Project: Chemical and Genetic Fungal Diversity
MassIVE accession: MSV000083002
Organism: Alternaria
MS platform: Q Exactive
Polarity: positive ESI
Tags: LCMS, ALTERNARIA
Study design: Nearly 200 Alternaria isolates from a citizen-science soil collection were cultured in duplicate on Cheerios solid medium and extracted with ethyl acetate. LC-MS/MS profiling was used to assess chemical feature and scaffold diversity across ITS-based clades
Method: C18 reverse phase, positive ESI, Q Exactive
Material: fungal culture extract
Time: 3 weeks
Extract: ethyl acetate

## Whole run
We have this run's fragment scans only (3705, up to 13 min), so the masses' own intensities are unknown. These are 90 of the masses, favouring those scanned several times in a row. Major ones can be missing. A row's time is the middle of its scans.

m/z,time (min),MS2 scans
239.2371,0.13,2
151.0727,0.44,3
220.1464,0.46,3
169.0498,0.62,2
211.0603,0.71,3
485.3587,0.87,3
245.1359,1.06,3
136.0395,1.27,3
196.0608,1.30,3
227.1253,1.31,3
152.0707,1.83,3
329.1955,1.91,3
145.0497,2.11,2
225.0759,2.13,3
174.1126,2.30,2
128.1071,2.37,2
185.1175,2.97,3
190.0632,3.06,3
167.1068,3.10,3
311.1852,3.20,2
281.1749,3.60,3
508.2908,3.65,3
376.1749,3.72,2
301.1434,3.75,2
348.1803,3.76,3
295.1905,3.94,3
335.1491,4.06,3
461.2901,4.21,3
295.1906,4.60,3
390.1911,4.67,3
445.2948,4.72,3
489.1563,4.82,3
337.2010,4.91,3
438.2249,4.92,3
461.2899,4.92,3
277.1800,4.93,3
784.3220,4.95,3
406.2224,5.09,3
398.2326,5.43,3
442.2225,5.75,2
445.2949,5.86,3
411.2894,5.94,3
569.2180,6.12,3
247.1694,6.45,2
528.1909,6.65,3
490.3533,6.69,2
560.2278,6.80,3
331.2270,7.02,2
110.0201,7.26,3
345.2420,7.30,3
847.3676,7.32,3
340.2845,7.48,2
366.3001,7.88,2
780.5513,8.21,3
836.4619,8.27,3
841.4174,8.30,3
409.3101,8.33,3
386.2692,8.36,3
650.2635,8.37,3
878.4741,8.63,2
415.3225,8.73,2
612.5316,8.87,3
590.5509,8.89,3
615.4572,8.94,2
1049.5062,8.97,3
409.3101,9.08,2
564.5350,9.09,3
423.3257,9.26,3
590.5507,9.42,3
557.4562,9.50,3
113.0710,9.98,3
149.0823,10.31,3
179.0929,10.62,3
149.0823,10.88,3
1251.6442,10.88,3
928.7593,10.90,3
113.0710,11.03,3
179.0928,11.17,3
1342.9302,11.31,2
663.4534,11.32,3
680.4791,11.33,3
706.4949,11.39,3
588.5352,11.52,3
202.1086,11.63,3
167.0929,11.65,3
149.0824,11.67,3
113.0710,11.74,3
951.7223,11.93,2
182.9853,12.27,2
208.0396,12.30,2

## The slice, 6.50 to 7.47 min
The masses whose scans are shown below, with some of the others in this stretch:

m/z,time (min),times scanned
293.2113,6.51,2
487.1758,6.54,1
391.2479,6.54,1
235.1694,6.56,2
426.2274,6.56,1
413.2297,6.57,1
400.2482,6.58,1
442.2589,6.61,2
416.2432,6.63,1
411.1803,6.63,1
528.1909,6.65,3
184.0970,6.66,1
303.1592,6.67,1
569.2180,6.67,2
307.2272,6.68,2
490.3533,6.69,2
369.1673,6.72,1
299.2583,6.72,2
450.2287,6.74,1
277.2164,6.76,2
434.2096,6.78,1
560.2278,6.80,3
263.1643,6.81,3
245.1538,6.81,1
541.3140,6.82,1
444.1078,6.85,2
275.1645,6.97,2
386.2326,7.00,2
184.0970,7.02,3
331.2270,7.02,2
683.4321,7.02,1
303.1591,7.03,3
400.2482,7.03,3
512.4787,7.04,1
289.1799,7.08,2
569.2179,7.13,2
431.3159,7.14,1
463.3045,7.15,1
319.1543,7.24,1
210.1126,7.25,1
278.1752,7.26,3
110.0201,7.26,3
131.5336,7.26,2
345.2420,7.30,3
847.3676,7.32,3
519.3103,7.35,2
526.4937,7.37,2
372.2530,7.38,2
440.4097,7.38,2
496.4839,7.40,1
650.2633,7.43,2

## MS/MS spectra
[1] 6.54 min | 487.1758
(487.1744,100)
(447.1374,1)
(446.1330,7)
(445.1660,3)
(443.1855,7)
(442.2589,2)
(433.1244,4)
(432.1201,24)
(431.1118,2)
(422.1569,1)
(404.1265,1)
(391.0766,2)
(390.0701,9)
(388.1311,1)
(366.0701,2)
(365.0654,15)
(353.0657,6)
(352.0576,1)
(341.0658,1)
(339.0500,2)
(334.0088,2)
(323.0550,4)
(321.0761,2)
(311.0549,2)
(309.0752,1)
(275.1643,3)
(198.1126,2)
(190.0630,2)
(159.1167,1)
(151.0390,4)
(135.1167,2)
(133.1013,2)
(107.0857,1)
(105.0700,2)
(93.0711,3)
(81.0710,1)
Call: Losses from the precursor: C2H2O to 445.1660, CO2 to 443.1855. Low-mass fragments fit 159.1167 C12H15+, 135.1167 C10H15+, 133.1013 C10H13+, 107.0857 C8H11+, 105.0700 C8H9+.

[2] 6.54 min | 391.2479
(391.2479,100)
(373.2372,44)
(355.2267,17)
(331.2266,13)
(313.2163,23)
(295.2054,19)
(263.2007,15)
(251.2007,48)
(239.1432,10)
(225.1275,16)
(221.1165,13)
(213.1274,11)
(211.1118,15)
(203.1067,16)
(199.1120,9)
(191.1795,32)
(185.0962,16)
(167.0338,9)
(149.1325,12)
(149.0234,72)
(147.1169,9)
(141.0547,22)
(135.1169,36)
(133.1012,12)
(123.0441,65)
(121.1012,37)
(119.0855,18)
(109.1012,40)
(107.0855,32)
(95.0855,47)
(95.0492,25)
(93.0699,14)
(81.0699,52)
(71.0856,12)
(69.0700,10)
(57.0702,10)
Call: Composition C23H35O5+; not identified further. Class: Prenol lipids.
Peaks: 391.2479 = C23H35O5+ precursor | 373.2372 = C23H33O4+ loss of H2O | 355.2267 = C23H31O3+ loss of 2 H2O | 331.2266 = C21H31O3+ loss of C2H4O2 | 313.2163 = C21H29O2+ loss of C2H6O3 | 295.2054 = C21H27O+ | 263.2007 = C17H27O2+ | 251.2007 = C16H27O2+ | 221.1165 = C13H17O3+ | 213.1274 = C15H17O+ | 211.1118 = C15H15O+ | 203.1067 = C13H15O2+ | 199.1120 = C14H15O+ | 191.1795 = C14H23+ | 185.0962 = C13H13O+ | 167.0338 = C8H7O4+ | 149.1325 = C11H17+ | 149.0234 = C8H5O3+ | 147.1169 = C11H15+ | 141.0547 = C7H9O3+ | 135.1169 = C10H15+ | 133.1012 = C10H13+ | 123.0441 = C7H7O2+ | 121.1012 = C9H13+ | 119.0855 = C9H11+ | 109.1012 = C8H13+ | 107.0855 = C8H11+ | 95.0855 = C7H11+ | 95.0492 = C6H7O+ | 93.0699 = C7H9+ | 81.0699 = C6H9+ | 71.0856 = C5H11+ | 69.0700 = C5H9+ | 57.0702 = C4H9+

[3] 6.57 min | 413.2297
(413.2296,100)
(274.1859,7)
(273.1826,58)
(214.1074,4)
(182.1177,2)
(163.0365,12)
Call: Tentatively Tricycloalternarene D, CC(=O)COC(C)CCCC(C)C1=CCC2(C)OC3=C(CC12)C(=O)C(O)CC3 or a related isomer (C23H34O5, [M+Na]+).
Structure candidates for C23H34O5 [M+Na]+, most likely first: Tricycloalternarene D, CC(=O)COC(C)CCCC(C)C1=CCC2(C)OC3=C(CC12)C(=O)C(O)CC3: 0.42 | CC(=O)OCC(C)CCCC(C)C1=CCC2(C)OC3=C(CC12)C(=O)C(O)CC3: 0.10 | something else: 0.48
Peaks: 413.2296 = C23H34NaO5+ precursor | 273.1826 = C16H26NaO2+ | 163.0365 = C7H8NaO3+

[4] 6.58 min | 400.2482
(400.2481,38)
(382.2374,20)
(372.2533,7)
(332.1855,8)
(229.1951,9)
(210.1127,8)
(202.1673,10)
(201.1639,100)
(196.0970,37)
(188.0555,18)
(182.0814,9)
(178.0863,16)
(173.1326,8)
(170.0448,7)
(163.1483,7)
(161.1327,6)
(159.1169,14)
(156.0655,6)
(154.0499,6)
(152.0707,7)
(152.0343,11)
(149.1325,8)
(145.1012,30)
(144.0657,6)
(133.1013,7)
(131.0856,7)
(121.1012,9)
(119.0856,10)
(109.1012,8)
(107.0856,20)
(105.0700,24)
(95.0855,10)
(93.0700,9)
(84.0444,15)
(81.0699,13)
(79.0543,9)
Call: Level 3: C24H33NO4 | [M+H]+ | Altersetin or isomer | CC=CC=CC1C=CC2CC(C)CCC2C1(C)C(O)=C1C(=O)C(C(C)O)N=C1O The isomer CC=CC=CC1C=CC2CC(C)CCC2C1(C)C(=O)c1c(O)[nH]c(C(C)O)c1O fits about as well. Belongs to Organoheterocyclic compounds / Pyrrolines.
Peaks: 400.2481 = C24H34NO4+ precursor | 382.2374 = C24H32NO3+ loss of H2O | 332.1855 = C19H26NO4+ loss of C5H8 | 201.1639 = C15H21+ | 196.0970 = C10H14NO3+ | 182.0814 = C9H12NO3+ | 178.0863 = C10H12NO2+ | 173.1326 = C13H17+ | 170.0448 = C7H8NO4+ | 163.1483 = C12H19+ | 161.1327 = C12H17+ | 159.1169 = C12H15+ | 156.0655 = C7H10NO3+ | 152.0707 = C8H10NO2+ | 152.0343 = C7H6NO3+ | 145.1012 = C11H13+ | 133.1013 = C10H13+ | 131.0856 = C10H11+ | 121.1012 = C9H13+ | 119.0856 = C9H11+ | 109.1012 = C8H13+ | 107.0856 = C8H11+ | 105.0700 = C8H9+ | 95.0855 = C7H11+ | 93.0700 = C7H9+ | 84.0444 = C4H6NO+ | 81.0699 = C6H9+ | 79.0543 = C6H7+

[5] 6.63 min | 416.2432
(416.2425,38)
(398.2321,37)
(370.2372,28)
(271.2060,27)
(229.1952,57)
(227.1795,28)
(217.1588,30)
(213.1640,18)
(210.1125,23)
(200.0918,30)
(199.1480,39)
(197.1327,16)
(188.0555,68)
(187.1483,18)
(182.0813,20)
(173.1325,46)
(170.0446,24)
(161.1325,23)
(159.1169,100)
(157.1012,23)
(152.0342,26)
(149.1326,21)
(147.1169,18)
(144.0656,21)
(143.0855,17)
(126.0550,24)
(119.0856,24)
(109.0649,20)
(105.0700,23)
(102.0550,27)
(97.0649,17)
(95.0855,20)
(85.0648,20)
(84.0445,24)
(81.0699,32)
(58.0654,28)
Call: C24H34NO5+; most likely C24H33NO5 as [M+H]+. No structure assigned.
Peaks: 416.2425 = C24H34NO5+ precursor | 398.2321 = C24H32NO4+ loss of H2O | 370.2372 = C23H32NO3+ loss of CH2O2 | 271.2060 = C19H27O+ | 229.1952 = C17H25+ | 227.1795 = C17H23+ | 217.1588 = C15H21O+ | 213.1640 = C16H21+ | 210.1125 = C11H16NO3+ | 200.0918 = C9H14NO4+ | 199.1480 = C15H19+ | 197.1327 = C15H17+ | 188.0555 = C7H10NO5+ | 187.1483 = C14H19+ | 182.0813 = C9H12NO3+ | 173.1325 = C13H17+ | 170.0446 = C7H8NO4+ | 161.1325 = C12H17+ | 159.1169 = C12H15+ | 157.1012 = C12H13+ | 152.0342 = C7H6NO3+ | 149.1326 = C11H17+ | 147.1169 = C11H15+ | 144.0656 = C6H10NO3+ | 143.0855 = C11H11+ | 126.0550 = C6H8NO2+ | 119.0856 = C9H11+ | 109.0649 = C7H9O+ | 105.0700 = C8H9+ | 102.0550 = C4H8NO2+ | 97.0649 = C6H9O+ | 95.0855 = C7H11+ | 85.0648 = C5H9O+ | 84.0445 = C4H6NO+ | 81.0699 = C6H9+ | 58.0654 = C3H8N+

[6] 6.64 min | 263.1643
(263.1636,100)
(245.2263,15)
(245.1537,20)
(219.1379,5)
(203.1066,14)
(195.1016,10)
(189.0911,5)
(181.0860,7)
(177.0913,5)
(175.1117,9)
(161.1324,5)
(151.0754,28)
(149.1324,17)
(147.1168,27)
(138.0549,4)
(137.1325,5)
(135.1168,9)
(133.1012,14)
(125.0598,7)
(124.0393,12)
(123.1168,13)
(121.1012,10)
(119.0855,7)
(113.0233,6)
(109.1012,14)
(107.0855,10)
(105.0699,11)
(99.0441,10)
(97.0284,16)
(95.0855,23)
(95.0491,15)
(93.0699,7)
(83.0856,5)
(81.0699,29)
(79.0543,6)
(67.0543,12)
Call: Composition C16H23O3+; not identified further.
Structure candidates for C16H24O4 [M+H-H2O]+, most likely first: CC1CCCC=CC2CC(O)CC2C(O)C=CC(=O)O1: 0.28 | something else: 0.72
Peaks: 263.1636 = C16H23O3+ precursor | 245.1537 = C16H21O2+ loss of H2O | 219.1379 = C14H19O2+ loss of C2H4O | 203.1066 = C13H15O2+ loss of C3H8O | 195.1016 = C11H15O3+ loss of C5H8 | 189.0911 = C12H13O2+ loss of C4H10O | 181.0860 = C10H13O3+ loss of C6H10 | 177.0913 = C11H13O2+ loss of C5H10O | 175.1117 = C12H15O+ loss of C4H8O2 | 161.1324 = C12H17+ | 151.0754 = C9H11O2+ | 149.1324 = C11H17+ | 147.1168 = C11H15+ | 137.1325 = C10H17+ | 135.1168 = C10H15+ | 133.1012 = C10H13+ | 125.0598 = C7H9O2+ | 123.1168 = C9H15+ | 121.1012 = C9H13+ | 119.0855 = C9H11+ | 113.0233 = C5H5O3+ | 109.1012 = C8H13+ | 107.0855 = C8H11+ | 105.0699 = C8H9+ | 99.0441 = C5H7O2+ | 97.0284 = C5H5O2+ | 95.0855 = C7H11+ | 95.0491 = C6H7O+ | 93.0699 = C7H9+ | 83.0856 = C6H11+ | 81.0699 = C6H9+ | 79.0543 = C6H7+ | 67.0543 = C5H7+

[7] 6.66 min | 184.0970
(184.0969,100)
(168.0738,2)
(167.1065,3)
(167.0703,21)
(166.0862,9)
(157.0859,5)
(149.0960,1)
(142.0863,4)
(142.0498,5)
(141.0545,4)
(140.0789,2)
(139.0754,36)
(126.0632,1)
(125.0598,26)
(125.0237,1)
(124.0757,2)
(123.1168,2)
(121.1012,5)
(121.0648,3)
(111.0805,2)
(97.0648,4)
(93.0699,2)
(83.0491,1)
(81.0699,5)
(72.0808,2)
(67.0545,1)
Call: C9H14NO3+; most likely C9H13NO3 as [M+H]+. No structure assigned.
Structure candidates for C9H13NO3 [M+H]+, most likely first: 3-Aipta, CC(=O)C1=C(O)C(C(C)C)NC1=O: 0.15 | something else: 0.85
Peaks: 184.0969 = C9H14NO3+ precursor | 167.0703 = C9H11O3+ loss of NH3 | 166.0862 = C9H12NO2+ loss of H2O | 157.0859 = C8H13O3+ loss of HCN | 142.0863 = C7H12NO2+ loss of C2H2O | 142.0498 = C6H8NO3+ loss of C3H6 | 141.0545 = C7H9O3+ loss of C2H5N | 139.0754 = C8H11O2+ loss of CH3NO | 125.0598 = C7H9O2+ loss of C2H5NO | 124.0757 = C7H10NO+ loss of C2H4O2 | 121.0648 = C8H9O+ loss of CH5NO2 | 111.0805 = C7H11O+ loss of C2H3NO2 | 97.0648 = C6H9O+ loss of C3H5NO2 | 93.0699 = C7H9+ loss of C2H5NO3 | 81.0699 = C6H9+ | 72.0808 = C4H10N+

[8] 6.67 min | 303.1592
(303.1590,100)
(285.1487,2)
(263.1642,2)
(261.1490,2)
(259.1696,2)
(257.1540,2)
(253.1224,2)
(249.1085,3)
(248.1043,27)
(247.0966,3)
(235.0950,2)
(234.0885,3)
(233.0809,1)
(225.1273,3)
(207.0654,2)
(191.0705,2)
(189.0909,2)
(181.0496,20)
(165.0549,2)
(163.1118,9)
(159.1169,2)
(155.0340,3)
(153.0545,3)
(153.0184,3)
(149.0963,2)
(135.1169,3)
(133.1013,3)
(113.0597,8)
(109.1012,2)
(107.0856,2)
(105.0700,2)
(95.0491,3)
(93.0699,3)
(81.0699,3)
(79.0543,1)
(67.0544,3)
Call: Composition C18H23O4+; not identified further.
Peaks: 303.1590 = C18H23O4+ precursor | 285.1487 = C18H21O3+ loss of H2O | 261.1490 = C16H21O3+ loss of C2H2O | 259.1696 = C17H23O2+ loss of CO2 | 257.1540 = C17H21O2+ loss of CH2O2 | 253.1224 = C17H17O2+ | 248.1043 = C14H16O4+• | 247.0966 = C14H15O4+ loss of C4H8 | 234.0885 = C13H14O4+• | 233.0809 = C13H13O4+ loss of C5H10 | 225.1273 = C16H17O+ loss of C2H6O3 | 207.0654 = C11H11O4+ loss of C7H12 | 191.0705 = C11H11O3+ | 189.0909 = C12H13O2+ | 181.0496 = C9H9O4+ | 165.0549 = C9H9O3+ | 163.1118 = C11H15O+ | 159.1169 = C12H15+ | 155.0340 = C7H7O4+ | 153.0545 = C8H9O3+ | 153.0184 = C7H5O4+ | 149.0963 = C10H13O+ | 135.1169 = C10H15+ | 133.1013 = C10H13+ | 113.0597 = C6H9O2+ | 109.1012 = C8H13+ | 107.0856 = C8H11+ | 105.0700 = C8H9+ | 95.0491 = C6H7O+ | 93.0699 = C7H9+ | 81.0699 = C6H9+ | 79.0543 = C6H7+ | 67.0544 = C5H7+

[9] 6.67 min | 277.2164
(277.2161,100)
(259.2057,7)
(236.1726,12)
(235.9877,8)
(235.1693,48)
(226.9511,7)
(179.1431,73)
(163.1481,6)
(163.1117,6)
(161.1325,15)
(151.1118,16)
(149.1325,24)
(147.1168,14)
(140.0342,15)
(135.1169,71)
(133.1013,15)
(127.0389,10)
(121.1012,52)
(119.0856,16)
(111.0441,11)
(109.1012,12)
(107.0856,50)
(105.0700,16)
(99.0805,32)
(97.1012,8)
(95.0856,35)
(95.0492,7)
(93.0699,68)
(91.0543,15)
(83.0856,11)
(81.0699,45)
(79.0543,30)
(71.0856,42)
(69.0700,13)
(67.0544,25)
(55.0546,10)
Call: Composition C18H29O2+; not identified further.
Peaks: 277.2161 = C18H29O2+ precursor | 259.2057 = C18H27O+ loss of H2O | 235.1693 = C15H23O2+ loss of C3H6 | 179.1431 = C12H19O+ loss of C6H10O | 163.1481 = C12H19+ | 163.1117 = C11H15O+ | 161.1325 = C12H17+ | 151.1118 = C10H15O+ | 149.1325 = C11H17+ | 147.1168 = C11H15+ | 135.1169 = C10H15+ | 133.1013 = C10H13+ | 121.1012 = C9H13+ | 119.0856 = C9H11+ | 111.0441 = C6H7O2+ | 109.1012 = C8H13+ | 107.0856 = C8H11+ | 105.0700 = C8H9+ | 99.0805 = C6H11O+ | 97.1012 = C7H13+ | 95.0856 = C7H11+ | 95.0492 = C6H7O+ | 93.0699 = C7H9+ | 91.0543 = C7H7+ | 83.0856 = C6H11+ | 81.0699 = C6H9+ | 79.0543 = C6H7+ | 71.0856 = C5H11+ | 69.0700 = C5H9+ | 67.0544 = C5H7+ | 55.0546 = C4H7+

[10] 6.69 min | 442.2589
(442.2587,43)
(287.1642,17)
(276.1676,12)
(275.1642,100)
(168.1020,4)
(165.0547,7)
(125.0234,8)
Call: Ion formula probably C26H36NO5+.
Peaks: 442.2587 = C26H36NO5+ precursor | 287.1642 = C18H23O3+ | 275.1642 = C17H23O3+ | 168.1020 = C9H14NO2+ | 165.0547 = C9H9O3+ | 125.0234 = C6H5O3+

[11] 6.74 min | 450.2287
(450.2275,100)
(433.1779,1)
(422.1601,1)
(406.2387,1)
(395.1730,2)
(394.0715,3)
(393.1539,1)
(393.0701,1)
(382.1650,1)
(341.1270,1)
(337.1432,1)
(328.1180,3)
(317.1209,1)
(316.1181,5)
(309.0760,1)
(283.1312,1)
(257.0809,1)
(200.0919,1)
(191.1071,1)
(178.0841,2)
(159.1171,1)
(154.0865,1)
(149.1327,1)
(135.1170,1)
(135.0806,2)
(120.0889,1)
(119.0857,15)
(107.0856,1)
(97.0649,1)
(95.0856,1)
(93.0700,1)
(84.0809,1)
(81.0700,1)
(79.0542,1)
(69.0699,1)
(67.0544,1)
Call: Formula candidates: C27H32NO5+, score 0.17. Low-mass fragments fit 154.0865 C8H12NO2+, 135.1170 C10H15+, 135.0806 C9H11O+, 119.0857 C9H11+, 107.0856 C8H11+, 93.0700 C7H9+, 84.0809 C5H10N+, 81.0700 C6H9+.

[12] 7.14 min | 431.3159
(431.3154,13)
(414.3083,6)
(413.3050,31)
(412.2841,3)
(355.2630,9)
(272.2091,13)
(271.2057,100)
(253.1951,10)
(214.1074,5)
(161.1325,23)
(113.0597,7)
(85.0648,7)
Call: Composition C27H43O4+; not identified further. Class: Steroids and steroid derivatives.
Peaks: 431.3154 = C27H43O4+ precursor | 413.3050 = C27H41O3+ loss of H2O | 355.2630 = C24H35O2+ loss of C3H8O2 | 271.2057 = C19H27O+ | 253.1951 = C19H25+ | 161.1325 = C12H17+ | 113.0597 = C6H9O2+ | 85.0648 = C5H9O+

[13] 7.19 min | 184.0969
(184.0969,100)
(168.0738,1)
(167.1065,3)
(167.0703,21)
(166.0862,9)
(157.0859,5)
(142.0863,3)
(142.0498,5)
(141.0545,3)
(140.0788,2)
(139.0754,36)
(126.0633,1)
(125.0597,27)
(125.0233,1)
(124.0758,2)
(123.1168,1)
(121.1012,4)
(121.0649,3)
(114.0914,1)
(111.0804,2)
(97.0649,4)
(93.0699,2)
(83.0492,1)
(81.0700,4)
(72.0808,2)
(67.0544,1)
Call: C9H14NO3+; most likely C9H13NO3 as [M+H]+. No structure assigned.
Structure candidates for C9H13NO3 [M+H]+, most likely first: 3-Aipta, CC(=O)C1=C(O)C(C(C)C)NC1=O: 0.15 | something else: 0.85
Peaks: 184.0969 = C9H14NO3+ precursor | 167.0703 = C9H11O3+ loss of NH3 | 166.0862 = C9H12NO2+ loss of H2O | 157.0859 = C8H13O3+ loss of HCN | 142.0863 = C7H12NO2+ loss of C2H2O | 142.0498 = C6H8NO3+ loss of C3H6 | 141.0545 = C7H9O3+ loss of C2H5N | 139.0754 = C8H11O2+ loss of CH3NO | 125.0597 = C7H9O2+ loss of C2H5NO | 124.0758 = C7H10NO+ loss of C2H4O2 | 121.0649 = C8H9O+ loss of CH5NO2 | 111.0804 = C7H11O+ loss of C2H3NO2 | 97.0649 = C6H9O+ loss of C3H5NO2 | 93.0699 = C7H9+ loss of C2H5NO3 | 81.0700 = C6H9+ | 72.0808 = C4H10N+

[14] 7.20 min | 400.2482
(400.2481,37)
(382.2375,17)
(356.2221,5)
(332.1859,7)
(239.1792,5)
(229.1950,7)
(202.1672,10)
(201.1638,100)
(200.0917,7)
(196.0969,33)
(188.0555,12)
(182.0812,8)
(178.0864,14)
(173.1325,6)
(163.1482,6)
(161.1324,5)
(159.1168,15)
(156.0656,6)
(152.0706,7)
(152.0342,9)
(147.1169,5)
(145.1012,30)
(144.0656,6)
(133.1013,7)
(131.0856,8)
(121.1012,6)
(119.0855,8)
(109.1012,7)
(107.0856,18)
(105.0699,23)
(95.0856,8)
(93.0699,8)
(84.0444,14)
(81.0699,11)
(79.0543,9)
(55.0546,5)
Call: Level 3: C24H33NO4 | [M+H]+ | Altersetin or isomer | CC=CC=CC1C=CC2CC(C)CCC2C1(C)C(O)=C1C(=O)C(C(C)O)N=C1O Alternative with the same formula: CC=CC=CC1C=CC2CC(C)CCC2C1(C)C(=O)c1c(O)[nH]c(C(C)O)c1O. Class: Organoheterocyclic compounds > Pyrrolines.
Peaks: 400.2481 = C24H34NO4+ precursor | 382.2375 = C24H32NO3+ loss of H2O | 332.1859 = C19H26NO4+ loss of C5H8 | 201.1638 = C15H21+ | 196.0969 = C10H14NO3+ | 182.0812 = C9H12NO3+ | 178.0864 = C10H12NO2+ | 173.1325 = C13H17+ | 163.1482 = C12H19+ | 161.1324 = C12H17+ | 159.1168 = C12H15+ | 156.0656 = C7H10NO3+ | 152.0706 = C8H10NO2+ | 152.0342 = C7H6NO3+ | 147.1169 = C11H15+ | 145.1012 = C11H13+ | 133.1013 = C10H13+ | 131.0856 = C10H11+ | 121.1012 = C9H13+ | 119.0855 = C9H11+ | 109.1012 = C8H13+ | 107.0856 = C8H11+ | 105.0699 = C8H9+ | 95.0856 = C7H11+ | 93.0699 = C7H9+ | 84.0444 = C4H6NO+ | 81.0699 = C6H9+ | 79.0543 = C6H7+

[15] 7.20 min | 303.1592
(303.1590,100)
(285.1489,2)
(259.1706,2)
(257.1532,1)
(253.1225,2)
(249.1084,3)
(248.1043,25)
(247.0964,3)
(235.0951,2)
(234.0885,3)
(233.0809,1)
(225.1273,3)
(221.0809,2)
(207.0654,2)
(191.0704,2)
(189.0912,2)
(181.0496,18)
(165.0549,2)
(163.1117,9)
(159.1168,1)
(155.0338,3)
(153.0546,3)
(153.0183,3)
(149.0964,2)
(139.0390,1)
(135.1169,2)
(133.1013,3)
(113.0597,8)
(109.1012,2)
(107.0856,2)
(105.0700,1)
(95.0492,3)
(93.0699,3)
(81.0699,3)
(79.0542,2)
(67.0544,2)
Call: Composition C18H23O4+; not identified further.
Peaks: 303.1590 = C18H23O4+ precursor | 285.1489 = C18H21O3+ loss of H2O | 257.1532 = C17H21O2+ loss of CH2O2 | 253.1225 = C17H17O2+ | 248.1043 = C14H16O4+• | 247.0964 = C14H15O4+ loss of C4H8 | 234.0885 = C13H14O4+• | 233.0809 = C13H13O4+ loss of C5H10 | 225.1273 = C16H17O+ loss of C2H6O3 | 221.0809 = C12H13O4+ loss of C6H10 | 207.0654 = C11H11O4+ loss of C7H12 | 191.0704 = C11H11O3+ | 189.0912 = C12H13O2+ | 181.0496 = C9H9O4+ | 165.0549 = C9H9O3+ | 163.1117 = C11H15O+ | 159.1168 = C12H15+ | 155.0338 = C7H7O4+ | 153.0546 = C8H9O3+ | 153.0183 = C7H5O4+ | 149.0964 = C10H13O+ | 139.0390 = C7H7O3+ | 135.1169 = C10H15+ | 133.1013 = C10H13+ | 113.0597 = C6H9O2+ | 109.1012 = C8H13+ | 107.0856 = C8H11+ | 105.0700 = C8H9+ | 95.0492 = C6H7O+ | 93.0699 = C7H9+ | 81.0699 = C6H9+ | 79.0542 = C6H7+ | 67.0544 = C5H7+

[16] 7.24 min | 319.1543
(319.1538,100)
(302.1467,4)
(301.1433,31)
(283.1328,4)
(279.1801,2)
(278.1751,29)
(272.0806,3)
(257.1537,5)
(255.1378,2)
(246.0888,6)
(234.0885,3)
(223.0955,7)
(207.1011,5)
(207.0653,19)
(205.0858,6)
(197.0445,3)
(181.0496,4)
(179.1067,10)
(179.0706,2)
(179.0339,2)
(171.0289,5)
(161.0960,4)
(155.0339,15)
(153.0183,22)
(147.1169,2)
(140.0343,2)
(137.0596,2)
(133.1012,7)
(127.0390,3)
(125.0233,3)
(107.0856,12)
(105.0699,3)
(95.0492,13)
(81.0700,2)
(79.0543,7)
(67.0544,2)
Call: C18H23O5+; most likely C18H22O5 as [M+H]+. No structure assigned.
Peaks: 319.1538 = C18H23O5+ precursor | 301.1433 = C18H21O4+ loss of H2O | 283.1328 = C18H19O3+ loss of 2 H2O | 257.1537 = C17H21O2+ loss of CH2O3 | 255.1378 = C17H19O2+ loss of CH2O2 + H2O | 246.0888 = C14H14O4+• | 207.1011 = C12H15O3+ | 207.0653 = C11H11O4+ | 205.0858 = C12H13O3+ | 197.0445 = C9H9O5+ | 181.0496 = C9H9O4+ | 179.1067 = C11H15O2+ | 179.0706 = C10H11O3+ | 179.0339 = C9H7O4+ | 171.0289 = C7H7O5+ | 161.0960 = C11H13O+ | 155.0339 = C7H7O4+ | 153.0183 = C7H5O4+ | 147.1169 = C11H15+ | 137.0596 = C8H9O2+ | 133.1012 = C10H13+ | 127.0390 = C6H7O3+ | 125.0233 = C6H5O3+ | 107.0856 = C8H11+ | 105.0699 = C8H9+ | 95.0492 = C6H7O+ | 81.0700 = C6H9+ | 79.0543 = C6H7+ | 67.0544 = C5H7+

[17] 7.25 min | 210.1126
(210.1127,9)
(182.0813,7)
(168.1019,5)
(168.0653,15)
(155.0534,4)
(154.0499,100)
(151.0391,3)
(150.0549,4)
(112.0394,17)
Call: Composition C11H16NO3+; not identified further.
Peaks: 210.1127 = C11H16NO3+ precursor | 182.0813 = C9H12NO3+ loss of C2H4 | 168.1019 = C9H14NO2+ loss of C2H2O | 168.0653 = C8H10NO3+ loss of C3H6 | 154.0499 = C7H8NO3+ loss of C4H8 | 150.0549 = C8H8NO2+ loss of C3H8O | 112.0394 = C5H6NO2+ loss of C6H10O

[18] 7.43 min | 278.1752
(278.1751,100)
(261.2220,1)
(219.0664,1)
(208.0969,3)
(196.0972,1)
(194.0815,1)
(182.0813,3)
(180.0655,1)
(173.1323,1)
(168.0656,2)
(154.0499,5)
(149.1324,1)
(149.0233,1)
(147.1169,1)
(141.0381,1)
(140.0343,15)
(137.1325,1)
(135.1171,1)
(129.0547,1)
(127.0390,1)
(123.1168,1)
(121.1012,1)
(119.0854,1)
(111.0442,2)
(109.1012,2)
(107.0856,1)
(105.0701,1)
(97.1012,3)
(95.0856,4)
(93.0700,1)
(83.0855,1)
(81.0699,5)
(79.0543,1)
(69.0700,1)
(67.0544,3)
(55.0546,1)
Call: C16H24NO3+; most likely C16H23NO3 as [M+H]+. No structure assigned.
Structure candidates for C16H23NO3 [M+H]+, most likely first: Cordypyridone B, C=CC1(C)CC(C)CC(C)C1c1c(O)ccn(O)c1=O: 0.33 | CC1CC(C)C2c3c(ccn(O)c3=O)OC(C)C2(C)C1: 0.16 | C=CCC1CC(C)CC(C)C1c1c(O)ccn(O)c1=O: 0.12 | Hypocrellutin A, CC1CC(C)C2c3c(ccn(O)c3=O)OC(C)(C1)C2C: 0.10 | something else: 0.29
Peaks: 278.1751 = C16H24NO3+ precursor | 208.0969 = C11H14NO3+ loss of C5H10 | 194.0815 = C10H12NO3+ loss of C6H12 | 182.0813 = C9H12NO3+ loss of C7H12 | 180.0655 = C9H10NO3+ loss of C7H14 | 168.0656 = C8H10NO3+ | 154.0499 = C7H8NO3+ | 149.1324 = C11H17+ | 149.0233 = C8H5O3+ | 147.1169 = C11H15+ | 140.0343 = C6H6NO3+ | 137.1325 = C10H17+ | 135.1171 = C10H15+ | 127.0390 = C6H7O3+ | 123.1168 = C9H15+ | 121.1012 = C9H13+ | 111.0442 = C6H7O2+ | 109.1012 = C8H13+ | 107.0856 = C8H11+ | 97.1012 = C7H13+ | 95.0856 = C7H11+ | 93.0700 = C7H9+ | 83.0855 = C6H11+ | 81.0699 = C6H9+ | 79.0543 = C6H7+ | 69.0700 = C5H9+ | 67.0544 = C5H7+ | 55.0546 = C4H7+

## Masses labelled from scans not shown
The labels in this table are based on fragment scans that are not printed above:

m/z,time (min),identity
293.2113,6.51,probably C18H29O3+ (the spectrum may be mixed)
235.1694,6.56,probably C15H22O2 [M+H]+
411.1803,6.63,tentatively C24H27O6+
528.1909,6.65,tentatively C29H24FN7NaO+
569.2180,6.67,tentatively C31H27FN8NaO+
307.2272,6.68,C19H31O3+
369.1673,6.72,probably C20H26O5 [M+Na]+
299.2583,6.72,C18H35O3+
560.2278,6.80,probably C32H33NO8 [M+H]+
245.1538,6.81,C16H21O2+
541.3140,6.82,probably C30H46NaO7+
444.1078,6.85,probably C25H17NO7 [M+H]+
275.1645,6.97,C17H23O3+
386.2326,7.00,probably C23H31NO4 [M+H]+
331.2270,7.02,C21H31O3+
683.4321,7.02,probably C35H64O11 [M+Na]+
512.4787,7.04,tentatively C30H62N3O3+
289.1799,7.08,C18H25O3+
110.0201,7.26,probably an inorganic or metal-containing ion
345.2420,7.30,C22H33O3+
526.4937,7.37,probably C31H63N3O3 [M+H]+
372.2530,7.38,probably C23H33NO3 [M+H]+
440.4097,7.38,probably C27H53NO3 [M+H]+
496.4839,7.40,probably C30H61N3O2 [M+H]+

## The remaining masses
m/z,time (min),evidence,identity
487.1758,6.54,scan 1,not assigned
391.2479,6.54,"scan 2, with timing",probably [M+H]+ of the molecule that gives 413.2297 (tentatively Tricycloalternarene D or an isomer)
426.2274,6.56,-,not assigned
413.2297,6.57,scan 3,"tentatively Tricycloalternarene D or an isomer, C23H34O5 [M+Na]+"
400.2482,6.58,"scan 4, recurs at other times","tentatively Altersetin or an isomer, C24H33NO4 [M+H]+ (perhaps background, or a peak's tail)"
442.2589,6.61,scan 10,tentatively C26H36NO5+
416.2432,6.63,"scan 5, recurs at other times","probably C24H33NO5 [M+H]+ (perhaps background, or a peak's tail)"
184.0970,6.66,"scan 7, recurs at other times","probably C9H13NO3 [M+H]+ (perhaps background, or a peak's tail)"
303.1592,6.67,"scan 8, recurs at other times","C18H23O4+ (perhaps background, or a peak's tail)"
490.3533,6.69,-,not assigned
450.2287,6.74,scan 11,not assigned
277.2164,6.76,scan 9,C18H29O2+
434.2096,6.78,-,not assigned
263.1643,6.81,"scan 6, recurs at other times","C16H23O3+ (perhaps background, or a peak's tail)"
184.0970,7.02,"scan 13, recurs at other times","probably C9H13NO3 [M+H]+ (perhaps background, or a peak's tail)"
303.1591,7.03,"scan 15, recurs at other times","C18H23O4+ (perhaps background, or a peak's tail)"
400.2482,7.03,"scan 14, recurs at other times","tentatively Altersetin or an isomer, C24H33NO4 [M+H]+ (perhaps background, or a peak's tail)"
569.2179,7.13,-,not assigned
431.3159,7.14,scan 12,C27H43O4+
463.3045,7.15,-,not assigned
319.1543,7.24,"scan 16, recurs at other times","probably C18H22O5 [M+H]+ (perhaps background, or a peak's tail)"
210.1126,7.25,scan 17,C11H16NO3+
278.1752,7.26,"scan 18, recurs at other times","probably C16H23NO3 [M+H]+ (perhaps background, or a peak's tail)"
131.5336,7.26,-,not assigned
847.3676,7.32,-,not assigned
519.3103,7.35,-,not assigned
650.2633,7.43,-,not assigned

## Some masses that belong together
- At 6.57 min, 2 masses probably come from one molecule, tentatively Tricycloalternarene D or an isomer (C23H34O5): 413.2297 [M+Na]+ and 391.2479 [M+H]+.